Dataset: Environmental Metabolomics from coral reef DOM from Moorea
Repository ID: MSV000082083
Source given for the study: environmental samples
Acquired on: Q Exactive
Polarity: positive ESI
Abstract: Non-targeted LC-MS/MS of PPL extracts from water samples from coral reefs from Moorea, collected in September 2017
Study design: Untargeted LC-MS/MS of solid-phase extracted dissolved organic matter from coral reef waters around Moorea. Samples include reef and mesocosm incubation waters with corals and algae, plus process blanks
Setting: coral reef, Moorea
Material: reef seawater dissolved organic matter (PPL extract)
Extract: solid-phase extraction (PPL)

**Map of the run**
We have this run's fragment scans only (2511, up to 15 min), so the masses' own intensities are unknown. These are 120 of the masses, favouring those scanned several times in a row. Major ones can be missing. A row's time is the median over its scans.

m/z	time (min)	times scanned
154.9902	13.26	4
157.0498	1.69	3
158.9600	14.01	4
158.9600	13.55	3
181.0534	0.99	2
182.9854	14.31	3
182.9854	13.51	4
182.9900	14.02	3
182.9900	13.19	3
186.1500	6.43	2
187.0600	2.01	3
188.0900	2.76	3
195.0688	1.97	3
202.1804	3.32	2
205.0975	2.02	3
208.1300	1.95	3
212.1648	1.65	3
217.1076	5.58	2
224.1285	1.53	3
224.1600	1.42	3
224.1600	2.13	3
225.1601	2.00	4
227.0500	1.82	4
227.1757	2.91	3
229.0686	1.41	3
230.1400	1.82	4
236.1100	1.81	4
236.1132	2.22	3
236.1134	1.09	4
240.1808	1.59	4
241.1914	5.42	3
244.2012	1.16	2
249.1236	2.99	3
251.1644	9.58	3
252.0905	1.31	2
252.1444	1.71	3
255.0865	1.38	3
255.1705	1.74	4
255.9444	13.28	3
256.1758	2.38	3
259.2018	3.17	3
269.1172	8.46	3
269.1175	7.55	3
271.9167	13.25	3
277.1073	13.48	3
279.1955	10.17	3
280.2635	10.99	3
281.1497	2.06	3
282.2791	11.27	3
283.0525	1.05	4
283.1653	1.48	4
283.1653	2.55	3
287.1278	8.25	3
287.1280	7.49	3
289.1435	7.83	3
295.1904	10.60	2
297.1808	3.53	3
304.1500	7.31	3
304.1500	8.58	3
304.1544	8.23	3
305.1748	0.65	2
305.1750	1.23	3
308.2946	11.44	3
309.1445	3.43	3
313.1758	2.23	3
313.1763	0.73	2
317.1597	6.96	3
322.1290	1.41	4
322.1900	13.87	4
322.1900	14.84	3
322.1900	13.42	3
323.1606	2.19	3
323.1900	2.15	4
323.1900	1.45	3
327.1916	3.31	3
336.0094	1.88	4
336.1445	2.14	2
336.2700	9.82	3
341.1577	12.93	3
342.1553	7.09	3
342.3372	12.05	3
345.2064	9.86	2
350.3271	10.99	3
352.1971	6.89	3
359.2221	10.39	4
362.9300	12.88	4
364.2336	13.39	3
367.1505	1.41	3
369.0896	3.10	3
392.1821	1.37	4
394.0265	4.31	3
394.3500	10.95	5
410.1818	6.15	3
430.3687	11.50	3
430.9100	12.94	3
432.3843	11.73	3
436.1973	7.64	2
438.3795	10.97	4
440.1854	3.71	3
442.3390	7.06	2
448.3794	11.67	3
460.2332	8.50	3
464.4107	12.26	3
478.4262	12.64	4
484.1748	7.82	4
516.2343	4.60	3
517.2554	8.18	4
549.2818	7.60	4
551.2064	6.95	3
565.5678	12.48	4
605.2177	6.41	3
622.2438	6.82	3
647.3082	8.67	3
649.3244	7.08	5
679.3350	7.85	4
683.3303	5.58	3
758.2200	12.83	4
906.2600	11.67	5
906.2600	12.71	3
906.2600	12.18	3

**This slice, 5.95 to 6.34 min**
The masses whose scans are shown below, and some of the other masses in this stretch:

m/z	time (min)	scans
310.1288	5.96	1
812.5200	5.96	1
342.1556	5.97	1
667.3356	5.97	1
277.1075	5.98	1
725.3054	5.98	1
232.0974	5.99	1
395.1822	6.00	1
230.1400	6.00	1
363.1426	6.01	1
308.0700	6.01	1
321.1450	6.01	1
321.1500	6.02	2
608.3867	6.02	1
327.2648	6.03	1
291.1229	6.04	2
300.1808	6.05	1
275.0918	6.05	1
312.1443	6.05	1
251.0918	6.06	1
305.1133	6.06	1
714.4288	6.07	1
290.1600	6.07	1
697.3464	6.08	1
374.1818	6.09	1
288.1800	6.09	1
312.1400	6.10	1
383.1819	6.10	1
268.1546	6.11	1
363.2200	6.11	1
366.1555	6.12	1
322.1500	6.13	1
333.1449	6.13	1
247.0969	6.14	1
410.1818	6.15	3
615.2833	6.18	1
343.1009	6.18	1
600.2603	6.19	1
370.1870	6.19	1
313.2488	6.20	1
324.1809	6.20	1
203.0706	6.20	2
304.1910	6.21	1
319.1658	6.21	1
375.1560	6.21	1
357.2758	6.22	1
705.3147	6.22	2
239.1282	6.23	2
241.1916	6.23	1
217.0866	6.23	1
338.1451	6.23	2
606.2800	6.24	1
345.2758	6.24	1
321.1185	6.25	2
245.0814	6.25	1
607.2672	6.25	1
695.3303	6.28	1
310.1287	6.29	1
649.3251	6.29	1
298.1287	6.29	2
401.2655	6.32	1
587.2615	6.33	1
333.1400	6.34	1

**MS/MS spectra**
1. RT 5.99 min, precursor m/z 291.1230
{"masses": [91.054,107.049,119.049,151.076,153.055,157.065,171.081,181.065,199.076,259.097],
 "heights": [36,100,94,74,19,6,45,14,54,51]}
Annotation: Likely formula C16H18O5 ([M+H]+, ion C16H19O5+). (p = 0.93).
Annotated peaks: m/z 91.054 C7H7+ | m/z 107.049 C7H7O+ (loss of C9H12O4) | m/z 119.049 C8H7O+ (loss of C8H12O4) | m/z 151.076 C9H11O2+ (loss of C7H8O3) | m/z 153.055 C8H9O3+ (loss of C8H10O2) | m/z 157.065 C11H9O+ (loss of C5H10O4) | m/z 171.081 C12H11O+ (loss of C4H8O4) | m/z 181.065 C13H9O+ | m/z 199.076 C13H11O2+ (loss of C3H8O3) | m/z 259.097 C15H15O4+ (loss of CH4O)

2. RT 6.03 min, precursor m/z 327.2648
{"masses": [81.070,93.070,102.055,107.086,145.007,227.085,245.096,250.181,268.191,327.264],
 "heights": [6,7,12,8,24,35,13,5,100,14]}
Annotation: Ion formula C18H35N2O3+; adduct and structure open. (p = 0.98).
Annotated peaks: m/z 81.070 C6H9+ | m/z 93.070 C7H9+ | m/z 102.055 C4H8NO2+ | m/z 107.086 C8H11+ | m/z 250.181 C15H24NO2+ | m/z 268.191 C15H26NO3+ (loss of C3H9N) | m/z 327.264 precursor

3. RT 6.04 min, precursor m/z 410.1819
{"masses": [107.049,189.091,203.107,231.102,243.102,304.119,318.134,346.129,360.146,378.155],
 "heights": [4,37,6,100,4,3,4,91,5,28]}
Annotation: Likely formula C20H27NO8 ([M+H]+, ion C20H28NO8+). (p = 0.74).
Annotated peaks: m/z 189.091 C12H13O2+ | m/z 203.107 C13H15O2+ | m/z 231.102 C14H15O3+ (loss of C6H13NO5) | m/z 318.134 C17H20NO5+ (loss of C3H8O3) | m/z 346.129 C18H20NO6+ | m/z 360.146 C19H22NO6+ | m/z 378.155 C19H24NO7+ (loss of CH4O)

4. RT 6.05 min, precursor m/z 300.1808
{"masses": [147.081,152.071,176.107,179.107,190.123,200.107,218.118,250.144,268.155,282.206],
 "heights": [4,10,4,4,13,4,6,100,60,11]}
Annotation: Ion formula C15H26NO5+; adduct and structure open. (p = 1.00).
Annotated peaks: m/z 152.071 C8H10NO2+ (loss of C7H16O3) | m/z 190.123 C12H16NO+ | m/z 218.118 C13H16NO2+ | m/z 250.144 C14H20NO3+ | m/z 268.155 C14H22NO4+ (loss of CH4O)

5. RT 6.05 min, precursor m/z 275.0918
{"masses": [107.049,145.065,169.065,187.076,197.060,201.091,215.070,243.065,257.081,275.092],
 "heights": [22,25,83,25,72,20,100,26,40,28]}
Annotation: Ion formula C15H15O5+; adduct and structure open. (p = 1.00).
Annotated peaks: m/z 107.049 C7H7O+ (loss of C8H8O4) | m/z 145.065 C10H9O+ (loss of C5H6O4) | m/z 169.065 C12H9O+ (loss of C3H6O4) | m/z 187.076 C12H11O2+ (loss of C3H4O3) | m/z 197.060 C13H9O2+ (loss of C2H6O3) | m/z 201.091 C13H13O2+ (loss of C2H2O3) | m/z 215.070 C13H11O3+ (loss of C2H4O2) | m/z 243.065 C14H11O4+ (loss of CH4O) | m/z 257.081 C15H13O4+ (loss of H2O) | m/z 275.092 precursor

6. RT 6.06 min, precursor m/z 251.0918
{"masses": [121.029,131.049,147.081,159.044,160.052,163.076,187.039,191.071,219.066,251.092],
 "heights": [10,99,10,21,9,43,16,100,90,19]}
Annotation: [M+H]+ of C13H14O5; a weak lead is dimethyl 2-[(4-hydroxyphenyl)methylidene]butanedioate, COC(=O)CC(=Cc1ccc(O)cc1)C(=O)OC or something close to it. (p = 0.50).
Annotated peaks: m/z 121.029 C7H5O2+ (loss of C6H10O3) | m/z 131.049 C9H7O+ (loss of C4H8O4) | m/z 147.081 C10H11O+ (loss of C3H4O4) | m/z 159.044 C10H7O2+ (loss of C3H8O3) | m/z 163.076 C10H11O2+ (loss of C3H4O3) | m/z 187.039 C11H7O3+ | m/z 191.071 C11H11O3+ (loss of C2H4O2) | m/z 219.066 C12H11O4+ (loss of CH4O) | m/z 251.092 precursor

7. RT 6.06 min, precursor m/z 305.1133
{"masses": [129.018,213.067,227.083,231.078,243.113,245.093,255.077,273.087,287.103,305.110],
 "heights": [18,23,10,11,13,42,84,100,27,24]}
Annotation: Likely formula C15H16N2O5 ([M+H]+, ion C15H17N2O5+). (p = 0.83).
Annotated peaks: m/z 129.018 C5H5O4+ (loss of C10H12N2O) | m/z 213.067 C12H9N2O2+ (loss of C3H8O3) | m/z 231.078 C12H11N2O3+ (loss of C3H6O2) | m/z 243.113 C14H15N2O2+ (loss of CH2O3) | m/z 245.093 C13H13N2O3+ (loss of C2H4O2) | m/z 255.077 C14H11N2O3+ | m/z 273.087 C14H13N2O4+ (loss of CH4O) | m/z 287.103 C15H15N2O4+ (loss of H2O)

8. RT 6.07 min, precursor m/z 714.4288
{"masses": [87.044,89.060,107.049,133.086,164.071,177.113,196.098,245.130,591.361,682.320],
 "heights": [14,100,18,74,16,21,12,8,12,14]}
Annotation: Low-mass fragments fit 133.086 C6H13O3+, 107.049 C7H7O+, 89.060 C4H9O2+, 87.044 C4H7O2+. No formula scored well. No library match.

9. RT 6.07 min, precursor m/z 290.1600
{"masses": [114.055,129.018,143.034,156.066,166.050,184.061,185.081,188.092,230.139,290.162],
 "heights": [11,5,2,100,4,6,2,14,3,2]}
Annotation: Likely formula C13H23NO6 ([M+H]+, ion C13H24NO6+). (p = 0.95).
Annotated peaks: m/z 114.055 C5H8NO2+ (loss of C8H16O4) | m/z 129.018 C5H5O4+ (loss of C8H19NO2) | m/z 156.066 C7H10NO3+ (loss of C6H14O3) | m/z 188.092 C8H14NO4+ (loss of C5H10O2) | m/z 290.162 precursor

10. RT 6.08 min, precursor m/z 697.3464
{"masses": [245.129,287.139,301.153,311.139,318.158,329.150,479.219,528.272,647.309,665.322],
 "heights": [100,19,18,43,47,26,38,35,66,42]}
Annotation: Neutral losses: CH4O to 665.322. No formula scored well. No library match.

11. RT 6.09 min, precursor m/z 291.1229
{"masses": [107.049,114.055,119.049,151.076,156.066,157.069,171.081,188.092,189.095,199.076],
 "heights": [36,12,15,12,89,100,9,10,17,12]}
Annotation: Tentative composition C16H19O5+. Much of the strong signal is not assigned to this ion.

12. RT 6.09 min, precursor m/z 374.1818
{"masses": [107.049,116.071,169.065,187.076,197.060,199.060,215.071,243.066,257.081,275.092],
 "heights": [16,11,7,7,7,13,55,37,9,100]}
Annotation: Likely formula C17H24O8 ([M+NH4]+, ion C17H28NO8+). (p = 0.82).
Annotated peaks: m/z 107.049 C7H7O+ | m/z 169.065 C12H9O+ | m/z 187.076 C12H11O2+ | m/z 197.060 C13H9O2+ | m/z 199.060 C9H11O5+ (loss of C8H17NO3) | m/z 243.066 C14H11O4+ | m/z 257.081 C15H13O4+ | m/z 275.092 C15H15O5+

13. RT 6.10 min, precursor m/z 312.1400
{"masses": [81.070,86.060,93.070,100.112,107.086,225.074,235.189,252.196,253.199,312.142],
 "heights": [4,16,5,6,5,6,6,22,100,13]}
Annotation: Low-mass fragments fit 100.112 C6H14N+, 86.060 C4H8NO+. No formula scored well. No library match.

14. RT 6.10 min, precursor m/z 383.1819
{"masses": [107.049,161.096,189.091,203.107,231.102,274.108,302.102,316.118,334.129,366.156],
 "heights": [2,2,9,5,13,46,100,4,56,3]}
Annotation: Likely formula C18H23NO7 ([M+NH4]+, ion C18H27N2O7+). (p = 0.97).
Annotated peaks: m/z 189.091 C12H13O2+ (loss of C6H14N2O5) | m/z 203.107 C13H15O2+ (loss of C5H12N2O5) | m/z 231.102 C14H15O3+ (loss of C4H12N2O4) | m/z 274.108 C15H16NO4+ | m/z 302.102 C16H16NO5+ | m/z 334.129 C17H20NO6+

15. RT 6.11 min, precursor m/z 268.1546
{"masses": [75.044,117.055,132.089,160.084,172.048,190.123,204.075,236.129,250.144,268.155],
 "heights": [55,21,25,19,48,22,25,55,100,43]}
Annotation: Ion formula C14H22NO4+; adduct and structure open. (p = 0.98).
Ranked candidates for C14H21NO4 [M+H]+: 0.19 Aspersitin, CCC(C)C(=O)C1=C(N)C(C)(O)C(=O)C(C)=C1OC | 0.04 CCCC(=N)C1=C(O)CC(C)(C)C(C(=O)OC)C1=O | 0.77 not listed
Annotated peaks: m/z 75.044 C3H7O2+ (loss of C11H15NO2) | m/z 117.055 C5H9O3+ (loss of C9H13NO) | m/z 190.123 C12H16NO+ (loss of C2H6O3) | m/z 236.129 C13H18NO3+ (loss of CH4O) | m/z 250.144 C14H20NO3+ (loss of H2O) | m/z 268.155 precursor

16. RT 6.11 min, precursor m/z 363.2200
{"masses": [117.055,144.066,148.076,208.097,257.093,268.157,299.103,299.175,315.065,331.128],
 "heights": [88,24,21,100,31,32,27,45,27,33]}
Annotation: Low-mass fragments fit 144.066 C6H10NO3+, 117.055 C5H9O3+. No formula scored well. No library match.

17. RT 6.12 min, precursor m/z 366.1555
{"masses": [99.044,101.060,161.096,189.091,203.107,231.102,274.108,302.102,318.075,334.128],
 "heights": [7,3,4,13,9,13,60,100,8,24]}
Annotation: Appears at about the same time as scan 14, and together they fit one molecule, C18H23NO7, as [M+NH4]+ there and [M+H]+ here. That would make the ion C18H24NO7+.
Annotated peaks: m/z 99.044 C5H7O2+ | m/z 161.096 C11H13O+ | m/z 189.091 C12H13O2+ (loss of C6H11NO5) | m/z 203.107 C13H15O2+ (loss of C5H9NO5) | m/z 231.102 C14H15O3+ (loss of C4H9NO4) | m/z 274.108 C15H16NO4+ (loss of C3H8O3) | m/z 302.102 C16H16NO5+ | m/z 334.128 C17H20NO6+ (loss of CH4O)

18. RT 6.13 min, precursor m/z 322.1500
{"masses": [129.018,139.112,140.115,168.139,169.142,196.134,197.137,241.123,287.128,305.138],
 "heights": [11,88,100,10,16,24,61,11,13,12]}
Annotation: Low-mass fragments fit 129.018 C5H5O4+. No formula scored well. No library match.

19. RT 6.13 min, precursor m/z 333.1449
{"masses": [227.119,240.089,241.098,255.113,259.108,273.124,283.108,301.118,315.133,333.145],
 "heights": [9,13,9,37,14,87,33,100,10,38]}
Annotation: Likely formula C17H20N2O5 ([M+H]+, ion C17H21N2O5+). (p = 0.87).
Annotated peaks: m/z 227.119 C14H15N2O+ (loss of C3H6O4) | m/z 240.089 C14H12N2O2+• | m/z 241.098 C14H13N2O2+ (loss of C3H8O3) | m/z 255.113 C15H15N2O2+ (loss of C2H6O3) | m/z 259.108 C14H15N2O3+ (loss of C3H6O2) | m/z 273.124 C15H17N2O3+ (loss of C2H4O2) | m/z 283.108 C16H15N2O3+ | m/z 301.118 C16H17N2O4+ (loss of CH4O) | m/z 333.145 precursor

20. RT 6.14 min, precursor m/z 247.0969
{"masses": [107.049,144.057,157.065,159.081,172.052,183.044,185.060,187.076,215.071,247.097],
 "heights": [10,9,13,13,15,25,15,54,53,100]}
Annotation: Ion formula C14H15O4+; adduct and structure open. (p = 1.00).
Annotated peaks: m/z 107.049 C7H7O+ (loss of C7H8O3) | m/z 144.057 C10H8O+• | m/z 157.065 C11H9O+ (loss of C3H6O3) | m/z 159.081 C11H11O+ (loss of C3H4O3) | m/z 172.052 C11H8O2+• | m/z 183.044 C12H7O2+ | m/z 185.060 C12H9O2+ (loss of C2H6O2) | m/z 187.076 C12H11O2+ (loss of C2H4O2) | m/z 215.071 C13H11O3+ (loss of CH4O) | m/z 247.097 precursor

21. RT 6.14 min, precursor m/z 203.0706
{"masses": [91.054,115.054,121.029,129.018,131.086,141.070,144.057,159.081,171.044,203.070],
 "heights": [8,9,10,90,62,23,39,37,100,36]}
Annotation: Ion formula C12H11O3+; adduct and structure open. (p = 0.99).
Annotated peaks: m/z 91.054 C7H7+ (loss of C5H4O3) | m/z 115.054 C9H7+ (loss of C3H4O3) | m/z 121.029 C7H5O2+ (loss of C5H6O) | m/z 131.086 C10H11+ (loss of C2O3) | m/z 141.070 C11H9+ (loss of CH2O3) | m/z 144.057 C10H8O+• | m/z 159.081 C11H11O+ (loss of CO2) | m/z 171.044 C11H7O2+ (loss of CH4O) | m/z 203.070 precursor

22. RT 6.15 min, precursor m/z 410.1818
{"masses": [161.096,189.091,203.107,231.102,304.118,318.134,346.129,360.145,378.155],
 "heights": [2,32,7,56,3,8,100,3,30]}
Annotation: Likely formula C20H27NO8 ([M+H]+, ion C20H28NO8+). (p = 0.74).
Annotated peaks: m/z 189.091 C12H13O2+ | m/z 203.107 C13H15O2+ | m/z 231.102 C14H15O3+ (loss of C6H13NO5) | m/z 318.134 C17H20NO5+ (loss of C3H8O3) | m/z 346.129 C18H20NO6+ | m/z 378.155 C19H24NO7+ (loss of CH4O)

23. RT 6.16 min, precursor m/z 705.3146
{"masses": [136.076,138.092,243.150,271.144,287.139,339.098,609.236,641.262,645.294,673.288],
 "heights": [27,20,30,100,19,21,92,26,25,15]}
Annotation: Neutral losses: CH4O to 673.288, C2H4O2 to 645.294. Low-mass fragments fit 138.092 C8H12NO+, 136.076 C8H10NO+. No formula scored well. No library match.

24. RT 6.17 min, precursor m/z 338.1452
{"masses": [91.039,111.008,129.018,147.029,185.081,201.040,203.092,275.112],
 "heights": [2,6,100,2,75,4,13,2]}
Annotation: Likely formula C13H20O9 ([M+NH4]+, ion C13H24NO9+). (p = 0.99). Likely class: Carboxylic acids and derivatives.
Ranked candidates for C13H20O9 [M+NH4]+: 0.10 CCCCOC(=O)CC(O)(CC(=O)OC(C)C(=O)O)C(=O)O (in silico) | 0.04 CCOC(=O)CC(O)(CC(=O)OCC(=O)OC)C(=O)OCC | 0.86 not listed
Annotated peaks: m/z 111.008 C5H3O3+ | m/z 129.018 C5H5O4+ | m/z 185.081 C9H13O4+ (loss of C4H11NO5) | m/z 203.092 C9H15O5+ (loss of C4H9NO4)

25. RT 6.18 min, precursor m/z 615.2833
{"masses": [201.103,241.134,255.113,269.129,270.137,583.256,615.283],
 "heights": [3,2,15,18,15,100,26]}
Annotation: Likely formula C34H38N4O7 ([M+H]+, ion C34H39N4O7+). (p = 0.97). Likely class: Tetrapyrroles and derivatives.
Annotated peaks: m/z 255.113 C15H15N2O2+ | m/z 269.129 C16H17N2O2+ | m/z 270.137 C16H18N2O2+• | m/z 583.256 C33H35N4O6+ (loss of CH4O) | m/z 615.283 precursor

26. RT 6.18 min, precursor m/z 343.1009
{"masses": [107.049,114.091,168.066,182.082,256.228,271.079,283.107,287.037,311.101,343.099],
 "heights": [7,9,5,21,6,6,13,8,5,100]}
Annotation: Appears at about the same time as scan 24, and the two masses fit one molecule, C13H20O9, as [M+NH4]+ there and [M+Na]+ here. That would make the ion C13H20NaO9+.

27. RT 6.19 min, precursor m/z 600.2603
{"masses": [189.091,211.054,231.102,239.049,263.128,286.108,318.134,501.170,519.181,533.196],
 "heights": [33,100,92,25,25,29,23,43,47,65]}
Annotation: Tentative composition C35H38NO8+. (p = 0.56).
Annotated peaks: m/z 189.091 C12H13O2+ | m/z 231.102 C14H15O3+ | m/z 263.128 C15H19O4+ | m/z 286.108 C16H16NO4+ | m/z 318.134 C17H20NO5+ | m/z 501.170 C33H25O5+ | m/z 519.181 C33H27O6+ | m/z 533.196 C34H29O6+

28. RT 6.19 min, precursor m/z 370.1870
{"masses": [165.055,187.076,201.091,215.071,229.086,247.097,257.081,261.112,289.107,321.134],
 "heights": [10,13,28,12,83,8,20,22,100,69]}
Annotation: Likely formula C18H24O7 ([M+NH4]+, ion C18H28NO7+). (p = 0.99).
Annotated peaks: m/z 165.055 C9H9O3+ | m/z 187.076 C12H11O2+ | m/z 201.091 C13H13O2+ | m/z 257.081 C15H13O4+ | m/z 261.112 C15H17O4+ | m/z 289.107 C16H17O5+ | m/z 321.134 C17H21O6+

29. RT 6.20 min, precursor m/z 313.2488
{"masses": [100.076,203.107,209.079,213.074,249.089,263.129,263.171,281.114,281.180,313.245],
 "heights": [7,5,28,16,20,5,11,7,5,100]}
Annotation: Low-mass fragments fit 100.076 C5H10NO+. No formula scored well. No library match.

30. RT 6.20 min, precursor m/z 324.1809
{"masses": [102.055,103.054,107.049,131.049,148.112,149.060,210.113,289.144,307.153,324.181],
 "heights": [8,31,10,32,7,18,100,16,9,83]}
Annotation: Ion formula C17H26NO5+; adduct and structure open. (p = 0.99).
Annotated peaks: m/z 102.055 C4H8NO2+ | m/z 103.054 C8H7+ | m/z 107.049 C7H7O+ | m/z 131.049 C9H7O+ (loss of C8H19NO4) | m/z 148.112 C10H14N+ (loss of C7H12O5) | m/z 149.060 C9H9O2+ (loss of C8H17NO3) | m/z 210.113 C11H16NO3+ (loss of C6H10O2) | m/z 289.144 C17H21O4+ (loss of H2O + NH3) | m/z 324.181 precursor

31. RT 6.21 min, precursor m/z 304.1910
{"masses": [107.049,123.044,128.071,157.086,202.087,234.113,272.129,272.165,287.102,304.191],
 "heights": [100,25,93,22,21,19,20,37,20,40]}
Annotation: Tentative composition C18H26NO3+. (p = 0.81).
Annotated peaks: m/z 107.049 C7H7O+ (loss of C11H19NO2) | m/z 123.044 C7H7O2+ (loss of C11H19NO) | m/z 128.071 C6H10NO2+ (loss of C12H16O) | m/z 157.086 C8H13O3+ (loss of C10H13N) | m/z 202.087 C12H12NO2+ (loss of C6H14O) | m/z 234.113 C13H16NO3+ (loss of C5H10) | m/z 272.165 C17H22NO2+ (loss of CH4O) | m/z 304.191 precursor

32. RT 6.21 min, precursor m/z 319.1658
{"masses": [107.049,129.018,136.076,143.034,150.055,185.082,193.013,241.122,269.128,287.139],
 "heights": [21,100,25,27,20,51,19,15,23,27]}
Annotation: Tentative composition C17H23N2O4+. A better scan would help confirm this. (p = 0.79).
Annotated peaks: m/z 107.049 C7H7O+ | m/z 129.018 C5H5O4+ (loss of C12H18N2) | m/z 136.076 C8H10NO+ (loss of C9H13NO3) | m/z 143.034 C6H7O4+ (loss of C11H16N2) | m/z 150.055 C8H8NO2+ (loss of C9H15NO2) | m/z 185.082 C9H13O4+ (loss of C8H10N2) | m/z 241.122 C16H17O2+ (loss of CH6N2O2) | m/z 287.139 C16H19N2O3+ (loss of CH4O)

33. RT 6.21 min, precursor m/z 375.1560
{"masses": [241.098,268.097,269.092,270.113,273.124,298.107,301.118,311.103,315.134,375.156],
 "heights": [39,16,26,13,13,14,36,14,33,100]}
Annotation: Likely formula C19H22N2O6 ([M+H]+, ion C19H23N2O6+). (p = 0.92).
Annotated peaks: m/z 241.098 C14H13N2O2+ (loss of C5H10O4) | m/z 268.097 C16H14NO3+ (loss of C3H9NO3) | m/z 269.092 C15H13N2O3+ (loss of C4H10O3) | m/z 270.113 C16H16NO3+ (loss of C3H7NO3) | m/z 273.124 C15H17N2O3+ (loss of C4H6O3) | m/z 298.107 C17H16NO4+ (loss of C2H7NO2) | m/z 301.118 C16H17N2O4+ (loss of C3H6O2) | m/z 311.103 C17H15N2O4+ | m/z 315.134 C17H19N2O4+ (loss of C2H4O2) | m/z 375.156 precursor

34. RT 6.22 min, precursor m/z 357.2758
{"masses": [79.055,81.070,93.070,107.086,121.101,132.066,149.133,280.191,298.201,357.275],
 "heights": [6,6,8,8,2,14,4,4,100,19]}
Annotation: Neutral losses: C3H9N to 298.201. Low-mass fragments fit 132.066 C5H10NO3+, 107.086 C8H11+, 93.070 C7H9+, 81.070 C6H9+, 79.055 C6H7+. Tentative formulas, best first: C19H37N2O4+ 0.42. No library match.

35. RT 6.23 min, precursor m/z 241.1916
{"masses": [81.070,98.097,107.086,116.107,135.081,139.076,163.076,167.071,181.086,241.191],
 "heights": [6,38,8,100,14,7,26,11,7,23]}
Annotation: Likely formula C13H24N2O2 ([M+H]+, ion C13H25N2O2+). (p = 0.90).
Annotated peaks: m/z 81.070 C6H9+ (loss of C7H16N2O2) | m/z 98.097 C6H12N+ (loss of C7H13NO2) | m/z 107.086 C8H11+ (loss of C5H14N2O2) | m/z 116.107 C6H14NO+ (loss of C7H11NO) | m/z 139.076 C8H11O2+ (loss of C5H14N2) | m/z 241.191 precursor

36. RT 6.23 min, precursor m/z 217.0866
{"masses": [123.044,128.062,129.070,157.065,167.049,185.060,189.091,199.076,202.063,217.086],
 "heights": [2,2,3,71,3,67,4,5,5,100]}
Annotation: Ion formula C13H13O3+; adduct and structure open. (p = 1.00).
Annotated peaks: m/z 157.065 C11H9O+ (loss of C2H4O2) | m/z 185.060 C12H9O2+ (loss of CH4O) | m/z 189.091 C12H13O2+ (loss of CO) | m/z 199.076 C13H11O2+ (loss of H2O) | m/z 217.086 precursor

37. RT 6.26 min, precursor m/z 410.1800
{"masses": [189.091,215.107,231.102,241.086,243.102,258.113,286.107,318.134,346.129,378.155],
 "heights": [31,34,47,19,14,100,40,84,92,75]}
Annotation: Tentative formulas, best first: C20H28NO8+ 0.14. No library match.

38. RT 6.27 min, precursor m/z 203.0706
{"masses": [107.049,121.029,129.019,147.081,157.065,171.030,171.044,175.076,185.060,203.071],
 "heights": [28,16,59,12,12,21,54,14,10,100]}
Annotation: Ion formula C12H11O3+; adduct and structure open. (p = 0.99).
Annotated peaks: m/z 107.049 C7H7O+ (loss of C5H4O2) | m/z 121.029 C7H5O2+ (loss of C5H6O) | m/z 147.081 C10H11O+ (loss of C2O2) | m/z 157.065 C11H9O+ (loss of CH2O2) | m/z 171.044 C11H7O2+ (loss of CH4O) | m/z 175.076 C11H11O2+ (loss of CO) | m/z 185.060 C12H9O2+ (loss of H2O) | m/z 203.071 precursor

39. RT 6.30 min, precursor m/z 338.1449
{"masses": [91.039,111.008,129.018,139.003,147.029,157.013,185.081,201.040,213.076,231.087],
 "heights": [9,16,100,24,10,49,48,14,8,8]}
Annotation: Likely formula C13H20O9 ([M+NH4]+, ion C13H24NO9+). (p = 0.99). Likely class: Carboxylic acids and derivatives.
Annotated peaks: m/z 91.039 C3H7O3+ | m/z 111.008 C5H3O3+ | m/z 129.018 C5H5O4+ | m/z 147.029 C5H7O5+ (loss of C8H17NO4) | m/z 157.013 C6H5O5+ | m/z 185.081 C9H13O4+ (loss of C4H11NO5) | m/z 213.076 C10H13O5+ | m/z 231.087 C10H15O6+ (loss of C3H9NO3)

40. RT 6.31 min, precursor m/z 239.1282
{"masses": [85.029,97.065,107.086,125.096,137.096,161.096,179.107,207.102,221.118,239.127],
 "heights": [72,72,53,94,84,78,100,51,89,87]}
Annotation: Likely formula C13H18O4 ([M+H]+, ion C13H19O4+). (p = 0.94).
Annotated peaks: m/z 85.029 C4H5O2+ (loss of C9H14O2) | m/z 97.065 C6H9O+ (loss of C7H10O3) | m/z 107.086 C8H11+ (loss of C5H8O4) | m/z 125.096 C8H13O+ (loss of C5H6O3) | m/z 137.096 C9H13O+ (loss of C4H6O3) | m/z 161.096 C11H13O+ (loss of C2H6O3) | m/z 179.107 C11H15O2+ (loss of C2H4O2) | m/z 207.102 C12H15O3+ (loss of CH4O) | m/z 221.118 C13H17O3+ (loss of H2O) | m/z 239.127 precursor

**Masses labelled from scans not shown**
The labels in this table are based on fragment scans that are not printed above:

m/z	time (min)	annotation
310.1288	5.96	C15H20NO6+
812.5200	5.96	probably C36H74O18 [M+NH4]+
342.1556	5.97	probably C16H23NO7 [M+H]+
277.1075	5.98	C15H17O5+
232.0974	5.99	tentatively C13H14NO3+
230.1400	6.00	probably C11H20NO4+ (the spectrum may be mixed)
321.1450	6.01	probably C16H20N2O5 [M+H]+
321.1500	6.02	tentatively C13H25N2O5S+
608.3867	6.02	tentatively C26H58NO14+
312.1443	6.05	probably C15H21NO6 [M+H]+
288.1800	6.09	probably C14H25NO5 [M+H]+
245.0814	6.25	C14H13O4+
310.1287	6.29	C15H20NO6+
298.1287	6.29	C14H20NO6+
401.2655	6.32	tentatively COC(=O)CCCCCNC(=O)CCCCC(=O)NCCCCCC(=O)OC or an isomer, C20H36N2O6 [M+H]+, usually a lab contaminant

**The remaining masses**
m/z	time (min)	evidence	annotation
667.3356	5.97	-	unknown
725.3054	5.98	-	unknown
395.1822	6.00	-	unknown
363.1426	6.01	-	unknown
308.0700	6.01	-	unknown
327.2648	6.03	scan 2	C18H35N2O3+
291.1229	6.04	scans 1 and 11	probably C16H18O5 [M+H]+
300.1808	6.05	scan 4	C15H26NO5+
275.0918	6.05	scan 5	C15H15O5+
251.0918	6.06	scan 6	tentatively dimethyl 2-[(4-hydroxyphenyl)methylidene]butanedioate or an isomer, C13H14O5 [M+H]+
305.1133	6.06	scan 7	probably C15H16N2O5 [M+H]+
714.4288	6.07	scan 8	unknown
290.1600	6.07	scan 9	probably C13H23NO6 [M+H]+
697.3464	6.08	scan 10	unknown
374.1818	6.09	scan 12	probably C17H24O8 [M+NH4]+
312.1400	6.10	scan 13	unknown
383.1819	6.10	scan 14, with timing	probably [M+NH4]+ of the molecule that gives 366.1555 (C18H23NO7)
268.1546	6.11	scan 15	C14H22NO4+
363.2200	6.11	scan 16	unknown
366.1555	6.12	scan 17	probably C18H23NO7 [M+H]+
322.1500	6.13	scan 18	unknown
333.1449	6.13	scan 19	probably C17H20N2O5 [M+H]+
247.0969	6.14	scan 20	C14H15O4+
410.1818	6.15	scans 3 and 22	probably C20H27NO8 [M+H]+
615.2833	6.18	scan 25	probably C34H38N4O7 [M+H]+
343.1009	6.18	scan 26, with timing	probably [M+Na]+ of the molecule that gives 338.1451 (C13H20O9)
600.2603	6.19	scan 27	tentatively C35H38NO8+
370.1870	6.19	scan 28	probably C18H24O7 [M+NH4]+
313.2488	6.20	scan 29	unknown
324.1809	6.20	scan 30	C17H26NO5+
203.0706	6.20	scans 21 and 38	C12H11O3+
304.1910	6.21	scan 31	tentatively C18H26NO3+
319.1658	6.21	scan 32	tentatively C17H23N2O4+
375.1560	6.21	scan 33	probably C19H22N2O6 [M+H]+
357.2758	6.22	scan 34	unknown
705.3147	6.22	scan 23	unknown
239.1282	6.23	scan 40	probably C13H18O4 [M+H]+
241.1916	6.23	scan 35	probably C13H24N2O2 [M+H]+
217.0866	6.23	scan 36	C13H13O3+
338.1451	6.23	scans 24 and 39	probably C13H20O9 [M+NH4]+
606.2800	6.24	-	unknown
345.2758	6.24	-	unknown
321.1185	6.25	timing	probably [M+H]+ of the molecule that gives 338.1451 (C13H20O9)
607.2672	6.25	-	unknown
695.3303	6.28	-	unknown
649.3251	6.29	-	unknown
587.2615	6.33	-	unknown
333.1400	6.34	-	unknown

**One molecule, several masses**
- At 6.12 min, 2 masses probably come from one molecule, C18H23NO7: 366.1555 [M+H]+ and 383.1819 [M+NH4]+.
- At 6.23 min, 3 masses probably come from one molecule, C13H20O9: 338.1451 [M+NH4]+, 321.1185 [M+H]+ and 343.1009 [M+Na]+.